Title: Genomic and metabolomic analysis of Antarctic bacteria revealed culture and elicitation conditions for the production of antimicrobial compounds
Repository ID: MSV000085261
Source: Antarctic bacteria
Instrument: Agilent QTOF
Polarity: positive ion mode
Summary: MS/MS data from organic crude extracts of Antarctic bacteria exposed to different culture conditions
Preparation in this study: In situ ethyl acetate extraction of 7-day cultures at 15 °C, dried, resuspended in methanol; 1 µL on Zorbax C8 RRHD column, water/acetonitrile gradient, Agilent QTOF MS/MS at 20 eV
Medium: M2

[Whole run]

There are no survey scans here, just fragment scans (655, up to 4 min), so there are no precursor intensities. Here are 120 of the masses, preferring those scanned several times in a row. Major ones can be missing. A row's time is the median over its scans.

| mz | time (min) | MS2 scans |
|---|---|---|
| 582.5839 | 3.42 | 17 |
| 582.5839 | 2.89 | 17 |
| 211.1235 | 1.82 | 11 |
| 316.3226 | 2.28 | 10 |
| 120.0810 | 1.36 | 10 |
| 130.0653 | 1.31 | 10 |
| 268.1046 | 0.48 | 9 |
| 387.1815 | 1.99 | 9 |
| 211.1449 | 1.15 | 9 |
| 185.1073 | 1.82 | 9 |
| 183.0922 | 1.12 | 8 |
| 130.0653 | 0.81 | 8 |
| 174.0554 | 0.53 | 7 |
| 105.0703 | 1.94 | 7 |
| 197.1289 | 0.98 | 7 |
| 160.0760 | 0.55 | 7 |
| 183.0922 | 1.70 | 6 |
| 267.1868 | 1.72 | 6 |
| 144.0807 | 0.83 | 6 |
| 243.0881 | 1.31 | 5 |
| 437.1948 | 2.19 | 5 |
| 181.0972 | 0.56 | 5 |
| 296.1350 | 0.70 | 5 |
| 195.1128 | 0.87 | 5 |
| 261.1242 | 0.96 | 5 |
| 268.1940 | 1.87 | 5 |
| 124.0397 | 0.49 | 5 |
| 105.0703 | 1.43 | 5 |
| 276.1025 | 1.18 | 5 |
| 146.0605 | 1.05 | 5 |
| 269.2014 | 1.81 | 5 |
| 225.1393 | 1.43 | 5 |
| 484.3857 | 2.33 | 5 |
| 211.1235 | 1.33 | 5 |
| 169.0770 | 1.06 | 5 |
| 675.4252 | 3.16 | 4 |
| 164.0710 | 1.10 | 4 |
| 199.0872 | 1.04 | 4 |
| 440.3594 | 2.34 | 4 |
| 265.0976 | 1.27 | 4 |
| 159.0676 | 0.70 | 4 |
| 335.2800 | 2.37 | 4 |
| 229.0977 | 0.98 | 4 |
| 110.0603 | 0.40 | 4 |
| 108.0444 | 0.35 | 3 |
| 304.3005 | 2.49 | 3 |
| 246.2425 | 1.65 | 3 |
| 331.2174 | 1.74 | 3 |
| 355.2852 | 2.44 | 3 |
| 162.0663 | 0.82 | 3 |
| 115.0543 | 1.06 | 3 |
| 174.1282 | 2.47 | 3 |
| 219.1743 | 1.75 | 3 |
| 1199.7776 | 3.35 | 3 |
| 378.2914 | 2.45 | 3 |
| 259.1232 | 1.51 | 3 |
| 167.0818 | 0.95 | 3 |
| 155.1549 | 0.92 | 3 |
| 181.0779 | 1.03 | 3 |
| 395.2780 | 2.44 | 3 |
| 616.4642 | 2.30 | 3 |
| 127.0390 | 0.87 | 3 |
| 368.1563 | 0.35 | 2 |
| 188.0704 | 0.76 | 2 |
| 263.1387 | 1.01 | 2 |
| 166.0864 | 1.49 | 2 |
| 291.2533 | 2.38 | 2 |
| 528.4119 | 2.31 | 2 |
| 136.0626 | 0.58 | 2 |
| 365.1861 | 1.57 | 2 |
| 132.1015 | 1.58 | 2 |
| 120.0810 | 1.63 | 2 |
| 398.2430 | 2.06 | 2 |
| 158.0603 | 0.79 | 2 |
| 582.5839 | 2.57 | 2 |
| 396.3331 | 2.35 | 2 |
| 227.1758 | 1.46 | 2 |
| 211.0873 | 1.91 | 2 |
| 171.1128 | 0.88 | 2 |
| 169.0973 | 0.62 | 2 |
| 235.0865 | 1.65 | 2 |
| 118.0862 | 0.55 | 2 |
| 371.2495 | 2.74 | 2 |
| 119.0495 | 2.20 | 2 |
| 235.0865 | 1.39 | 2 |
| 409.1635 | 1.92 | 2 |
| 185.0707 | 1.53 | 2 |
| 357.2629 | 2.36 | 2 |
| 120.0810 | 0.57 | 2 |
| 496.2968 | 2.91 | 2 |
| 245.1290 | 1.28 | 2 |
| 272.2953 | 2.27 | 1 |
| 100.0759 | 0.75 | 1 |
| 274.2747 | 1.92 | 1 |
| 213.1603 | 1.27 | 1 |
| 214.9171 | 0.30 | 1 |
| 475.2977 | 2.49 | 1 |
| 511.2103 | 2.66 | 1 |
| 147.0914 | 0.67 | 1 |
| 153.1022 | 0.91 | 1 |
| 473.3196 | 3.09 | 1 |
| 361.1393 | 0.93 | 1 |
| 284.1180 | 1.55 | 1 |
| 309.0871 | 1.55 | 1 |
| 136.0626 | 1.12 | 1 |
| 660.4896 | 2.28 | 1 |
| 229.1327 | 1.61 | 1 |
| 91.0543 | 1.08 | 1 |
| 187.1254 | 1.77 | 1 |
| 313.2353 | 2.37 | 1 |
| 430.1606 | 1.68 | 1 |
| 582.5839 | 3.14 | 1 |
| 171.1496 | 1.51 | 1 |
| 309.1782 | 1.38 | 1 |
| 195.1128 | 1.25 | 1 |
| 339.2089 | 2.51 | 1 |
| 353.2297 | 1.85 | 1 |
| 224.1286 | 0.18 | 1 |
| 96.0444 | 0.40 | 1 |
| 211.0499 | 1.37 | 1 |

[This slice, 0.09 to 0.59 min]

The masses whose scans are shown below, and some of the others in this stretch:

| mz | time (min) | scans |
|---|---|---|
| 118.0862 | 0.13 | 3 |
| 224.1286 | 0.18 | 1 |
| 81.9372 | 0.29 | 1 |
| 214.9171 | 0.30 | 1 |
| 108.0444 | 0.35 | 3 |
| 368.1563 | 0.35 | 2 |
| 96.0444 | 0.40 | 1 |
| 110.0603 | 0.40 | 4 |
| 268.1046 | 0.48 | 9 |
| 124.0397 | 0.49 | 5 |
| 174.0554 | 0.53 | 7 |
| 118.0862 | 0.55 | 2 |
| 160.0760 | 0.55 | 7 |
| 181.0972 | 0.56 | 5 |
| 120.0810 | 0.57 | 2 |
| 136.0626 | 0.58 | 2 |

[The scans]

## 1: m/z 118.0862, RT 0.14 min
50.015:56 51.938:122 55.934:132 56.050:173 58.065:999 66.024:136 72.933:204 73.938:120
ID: The ion is C5H12NO2+.
Fragment ions:
- m/z 56.050 C3H6N+ (loss of C2H6O2)
- m/z 58.065 C3H8N+ (loss of C2H4O2)

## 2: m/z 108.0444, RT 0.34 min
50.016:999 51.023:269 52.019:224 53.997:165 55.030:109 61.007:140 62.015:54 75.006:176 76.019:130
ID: The ion is C6H6NO+.
Fragment ions:
- m/z 51.023 C4H3+ (loss of C2H3NO)
- m/z 53.997 C2NO+ (loss of C4H6)

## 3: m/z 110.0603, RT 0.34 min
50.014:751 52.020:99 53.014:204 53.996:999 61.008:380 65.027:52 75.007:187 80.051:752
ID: C6H8NO+; most likely C6H7NO as [M+H]+. No structure assigned.
Fragment ions:
- m/z 53.996 C2NO+ (loss of C4H8)
- m/z 80.051 C5H6N+ (loss of CH2O)

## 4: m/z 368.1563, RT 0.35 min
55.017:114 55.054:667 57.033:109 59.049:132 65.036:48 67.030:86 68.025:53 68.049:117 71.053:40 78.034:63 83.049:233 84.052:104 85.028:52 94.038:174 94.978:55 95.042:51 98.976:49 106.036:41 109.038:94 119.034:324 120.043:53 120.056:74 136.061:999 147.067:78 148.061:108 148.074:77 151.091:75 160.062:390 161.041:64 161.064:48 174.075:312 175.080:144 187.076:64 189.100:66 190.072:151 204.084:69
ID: Ion formula probably C15H22N5O6+.
Fragment ions:
- m/z 55.017 C3H3O+
- m/z 55.054 C4H7+
- m/z 57.033 C3H5O+
- m/z 59.049 C3H7O+
- m/z 67.030 C3H3N2+
- m/z 68.049 C4H6N+
- m/z 78.034 C5H4N+
- m/z 83.049 C5H7O+
- m/z 85.028 C4H5O2+
- m/z 94.038 C4H4N3+
- m/z 120.043 C7H6NO+
- m/z 147.067 C7H7N4+
- m/z 160.062 C7H6N5+
- m/z 187.076 C12H11O2+ (loss of C3H11N5O4)
- m/z 190.072 C8H8N5O+ (loss of C7H14O5)

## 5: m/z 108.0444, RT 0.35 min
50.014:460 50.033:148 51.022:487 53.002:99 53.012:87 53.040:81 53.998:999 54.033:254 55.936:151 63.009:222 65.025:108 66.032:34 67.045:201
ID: The ion is C6H6NO+.
Fragment ions:
- m/z 51.022 C4H3+ (loss of C2H3NO)
- m/z 53.002 C3HO+ (loss of C3H5N)
- m/z 53.998 C2NO+ (loss of C4H6)
- m/z 54.033 C3H4N+ (loss of C3H2O)

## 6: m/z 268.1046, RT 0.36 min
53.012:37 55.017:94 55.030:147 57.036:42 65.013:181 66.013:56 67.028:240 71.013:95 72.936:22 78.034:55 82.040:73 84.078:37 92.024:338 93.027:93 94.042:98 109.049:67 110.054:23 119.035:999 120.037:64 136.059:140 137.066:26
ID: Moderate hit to Adenosine, Nc1ncnc2c1ncn2C1OC(CO)C(O)C1O; C10H13N5O4 as [M+H]+. The formula is firmer than the structure.
Fragment ions:
- m/z 55.030 C2H3N2+
- m/z 65.013 C3HN2+
- m/z 67.028 C3H3N2+
- m/z 71.013 C3H3O2+ (loss of C7H11N5O2)
- m/z 92.024 C4H2N3+ (loss of C6H12N2O4)
- m/z 119.035 C5H3N4+ (loss of C5H11NO4)

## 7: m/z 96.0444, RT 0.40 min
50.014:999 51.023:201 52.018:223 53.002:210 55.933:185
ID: The ion is C5H6NO+.
Fragment ions:
- m/z 51.023 C4H3+ (loss of CH3NO)
- m/z 53.002 C3HO+ (loss of C2H5N)

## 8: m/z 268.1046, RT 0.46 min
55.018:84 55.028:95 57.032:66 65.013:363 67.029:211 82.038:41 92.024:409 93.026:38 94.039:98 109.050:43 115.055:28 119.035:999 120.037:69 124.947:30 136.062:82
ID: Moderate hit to Adenosine, Nc1ncnc2c1ncn2C1OC(CO)C(O)C1O; C10H13N5O4 as [M+H]+. The formula is firmer than the structure.
Fragment ions:
- m/z 55.028 C2H3N2+
- m/z 65.013 C3HN2+
- m/z 67.029 C3H3N2+
- m/z 92.024 C4H2N3+ (loss of C6H12N2O4)
- m/z 119.035 C5H3N4+ (loss of C5H11NO4)

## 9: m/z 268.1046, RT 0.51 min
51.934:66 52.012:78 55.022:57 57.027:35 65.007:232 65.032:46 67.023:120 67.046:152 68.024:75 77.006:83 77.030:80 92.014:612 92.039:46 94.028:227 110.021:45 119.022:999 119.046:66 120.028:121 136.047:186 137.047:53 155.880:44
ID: [M+H]+ of C10H13N5O4, probably Adenosine, Nc1ncnc2c1ncn2C1OC(CO)C(O)C1O. This scan alone may not settle the call.
Structure candidates for C10H13N5O4 [M+H]+, most likely first:
- Adenosine, Nc1ncnc2c1ncn2C1OC(CO)C(O)C1O 73%
- none of these 27%
Fragment ions:
- m/z 94.028 C5H4NO+ (loss of C5H10N4O3)
- m/z 119.046 C3H7N2O3+ (loss of C7H7N3O)

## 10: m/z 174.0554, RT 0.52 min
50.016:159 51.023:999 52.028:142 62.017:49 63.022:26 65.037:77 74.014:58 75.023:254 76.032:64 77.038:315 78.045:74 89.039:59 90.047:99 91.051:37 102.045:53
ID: The ion is C10H8NO2+.
Fragment ions:
- m/z 51.023 C4H3+ (loss of C6H5NO2)
- m/z 77.038 C6H5+ (loss of C4H3NO2)
- m/z 89.039 C7H5+ (loss of C3H3NO2)

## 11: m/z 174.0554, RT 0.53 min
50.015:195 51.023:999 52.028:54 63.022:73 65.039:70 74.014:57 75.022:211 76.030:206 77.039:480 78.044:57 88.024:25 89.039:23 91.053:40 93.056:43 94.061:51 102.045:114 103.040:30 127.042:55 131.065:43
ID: The ion is C10H8NO2+.
Fragment ions:
- m/z 51.023 C4H3+ (loss of C6H5NO2)
- m/z 63.022 C5H3+ (loss of C5H5NO2)
- m/z 65.039 C5H5+ (loss of C5H3NO2)
- m/z 77.039 C6H5+ (loss of C4H3NO2)
- m/z 91.053 C7H7+ (loss of C3HNO2)

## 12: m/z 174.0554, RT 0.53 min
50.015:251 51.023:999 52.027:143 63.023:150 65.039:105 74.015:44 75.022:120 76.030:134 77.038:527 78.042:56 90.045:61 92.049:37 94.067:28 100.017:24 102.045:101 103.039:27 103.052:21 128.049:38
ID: The ion is C10H8NO2+.
Fragment ions:
- m/z 51.023 C4H3+ (loss of C6H5NO2)
- m/z 63.023 C5H3+ (loss of C5H5NO2)
- m/z 65.039 C5H5+ (loss of C5H3NO2)
- m/z 77.038 C6H5+ (loss of C4H3NO2)

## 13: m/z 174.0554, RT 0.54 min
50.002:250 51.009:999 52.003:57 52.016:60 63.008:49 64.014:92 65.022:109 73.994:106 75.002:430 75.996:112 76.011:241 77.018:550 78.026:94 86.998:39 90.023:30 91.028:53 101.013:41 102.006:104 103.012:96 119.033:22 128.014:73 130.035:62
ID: The ion is C10H8NO2+. This scan alone may not settle the call. Much of the strong signal is not assigned to this ion.

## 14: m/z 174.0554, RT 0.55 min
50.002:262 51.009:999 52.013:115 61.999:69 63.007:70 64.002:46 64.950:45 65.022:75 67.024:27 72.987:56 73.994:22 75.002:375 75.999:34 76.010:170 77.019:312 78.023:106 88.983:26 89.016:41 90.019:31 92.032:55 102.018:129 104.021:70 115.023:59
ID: C10H8NO2+; most likely C10H7NO2 as [M+H]+. No structure assigned. This scan alone may not settle the call.
Structure candidates for C10H7NO2 [M+H]+, most likely first:
- 4-quinolinecarboxylic acid, O=C(O)c1ccnc2ccccc12 14%
- quinolin-1-ium-1-carboxylic acid, O=C([O-])[n+]1cccc2ccccc21 7%
- O=c1oc2cccc3c2n1CC=C3 5%
- none of these 74%
Fragment ions:
- m/z 50.002 C3N+ (loss of C7H8O2)

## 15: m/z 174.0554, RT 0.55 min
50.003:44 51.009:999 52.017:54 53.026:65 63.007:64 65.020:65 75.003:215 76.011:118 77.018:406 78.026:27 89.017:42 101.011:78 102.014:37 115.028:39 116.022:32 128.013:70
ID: C10H8NO2+; most likely C10H7NO2 as [M+H]+. No structure assigned. This scan alone may not settle the call.
Structure candidates for C10H7NO2 [M+H]+, most likely first:
- 4-quinolinecarboxylic acid, O=C(O)c1ccnc2ccccc12 14%
- quinolin-1-ium-1-carboxylic acid, O=C([O-])[n+]1cccc2ccccc21 7%
- O=c1oc2cccc3c2n1CC=C3 5%
- none of these 74%
Fragment ions:
- m/z 50.003 C3N+ (loss of C7H8O2)
- m/z 52.017 C3H2N+ (loss of C7H6O2)

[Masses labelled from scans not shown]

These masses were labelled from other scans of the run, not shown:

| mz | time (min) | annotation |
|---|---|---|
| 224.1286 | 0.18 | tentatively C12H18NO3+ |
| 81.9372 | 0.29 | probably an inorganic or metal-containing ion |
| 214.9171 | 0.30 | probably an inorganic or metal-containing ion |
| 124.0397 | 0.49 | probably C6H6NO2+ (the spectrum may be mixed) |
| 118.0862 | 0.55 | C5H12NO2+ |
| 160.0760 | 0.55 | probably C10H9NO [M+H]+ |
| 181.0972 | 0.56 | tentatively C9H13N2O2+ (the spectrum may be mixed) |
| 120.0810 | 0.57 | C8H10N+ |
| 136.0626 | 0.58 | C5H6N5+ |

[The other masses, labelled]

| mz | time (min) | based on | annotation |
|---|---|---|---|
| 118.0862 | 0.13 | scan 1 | C5H12NO2+ |
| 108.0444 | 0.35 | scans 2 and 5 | C6H6NO+ |
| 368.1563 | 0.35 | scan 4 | tentatively C15H22N5O6+ |
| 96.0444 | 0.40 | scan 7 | C5H6NO+ |
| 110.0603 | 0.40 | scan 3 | probably C6H7NO [M+H]+ |
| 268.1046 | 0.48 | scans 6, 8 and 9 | likely Adenosine, C10H13N5O4 [M+H]+ |
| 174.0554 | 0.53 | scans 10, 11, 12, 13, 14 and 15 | probably C10H7NO2 [M+H]+ |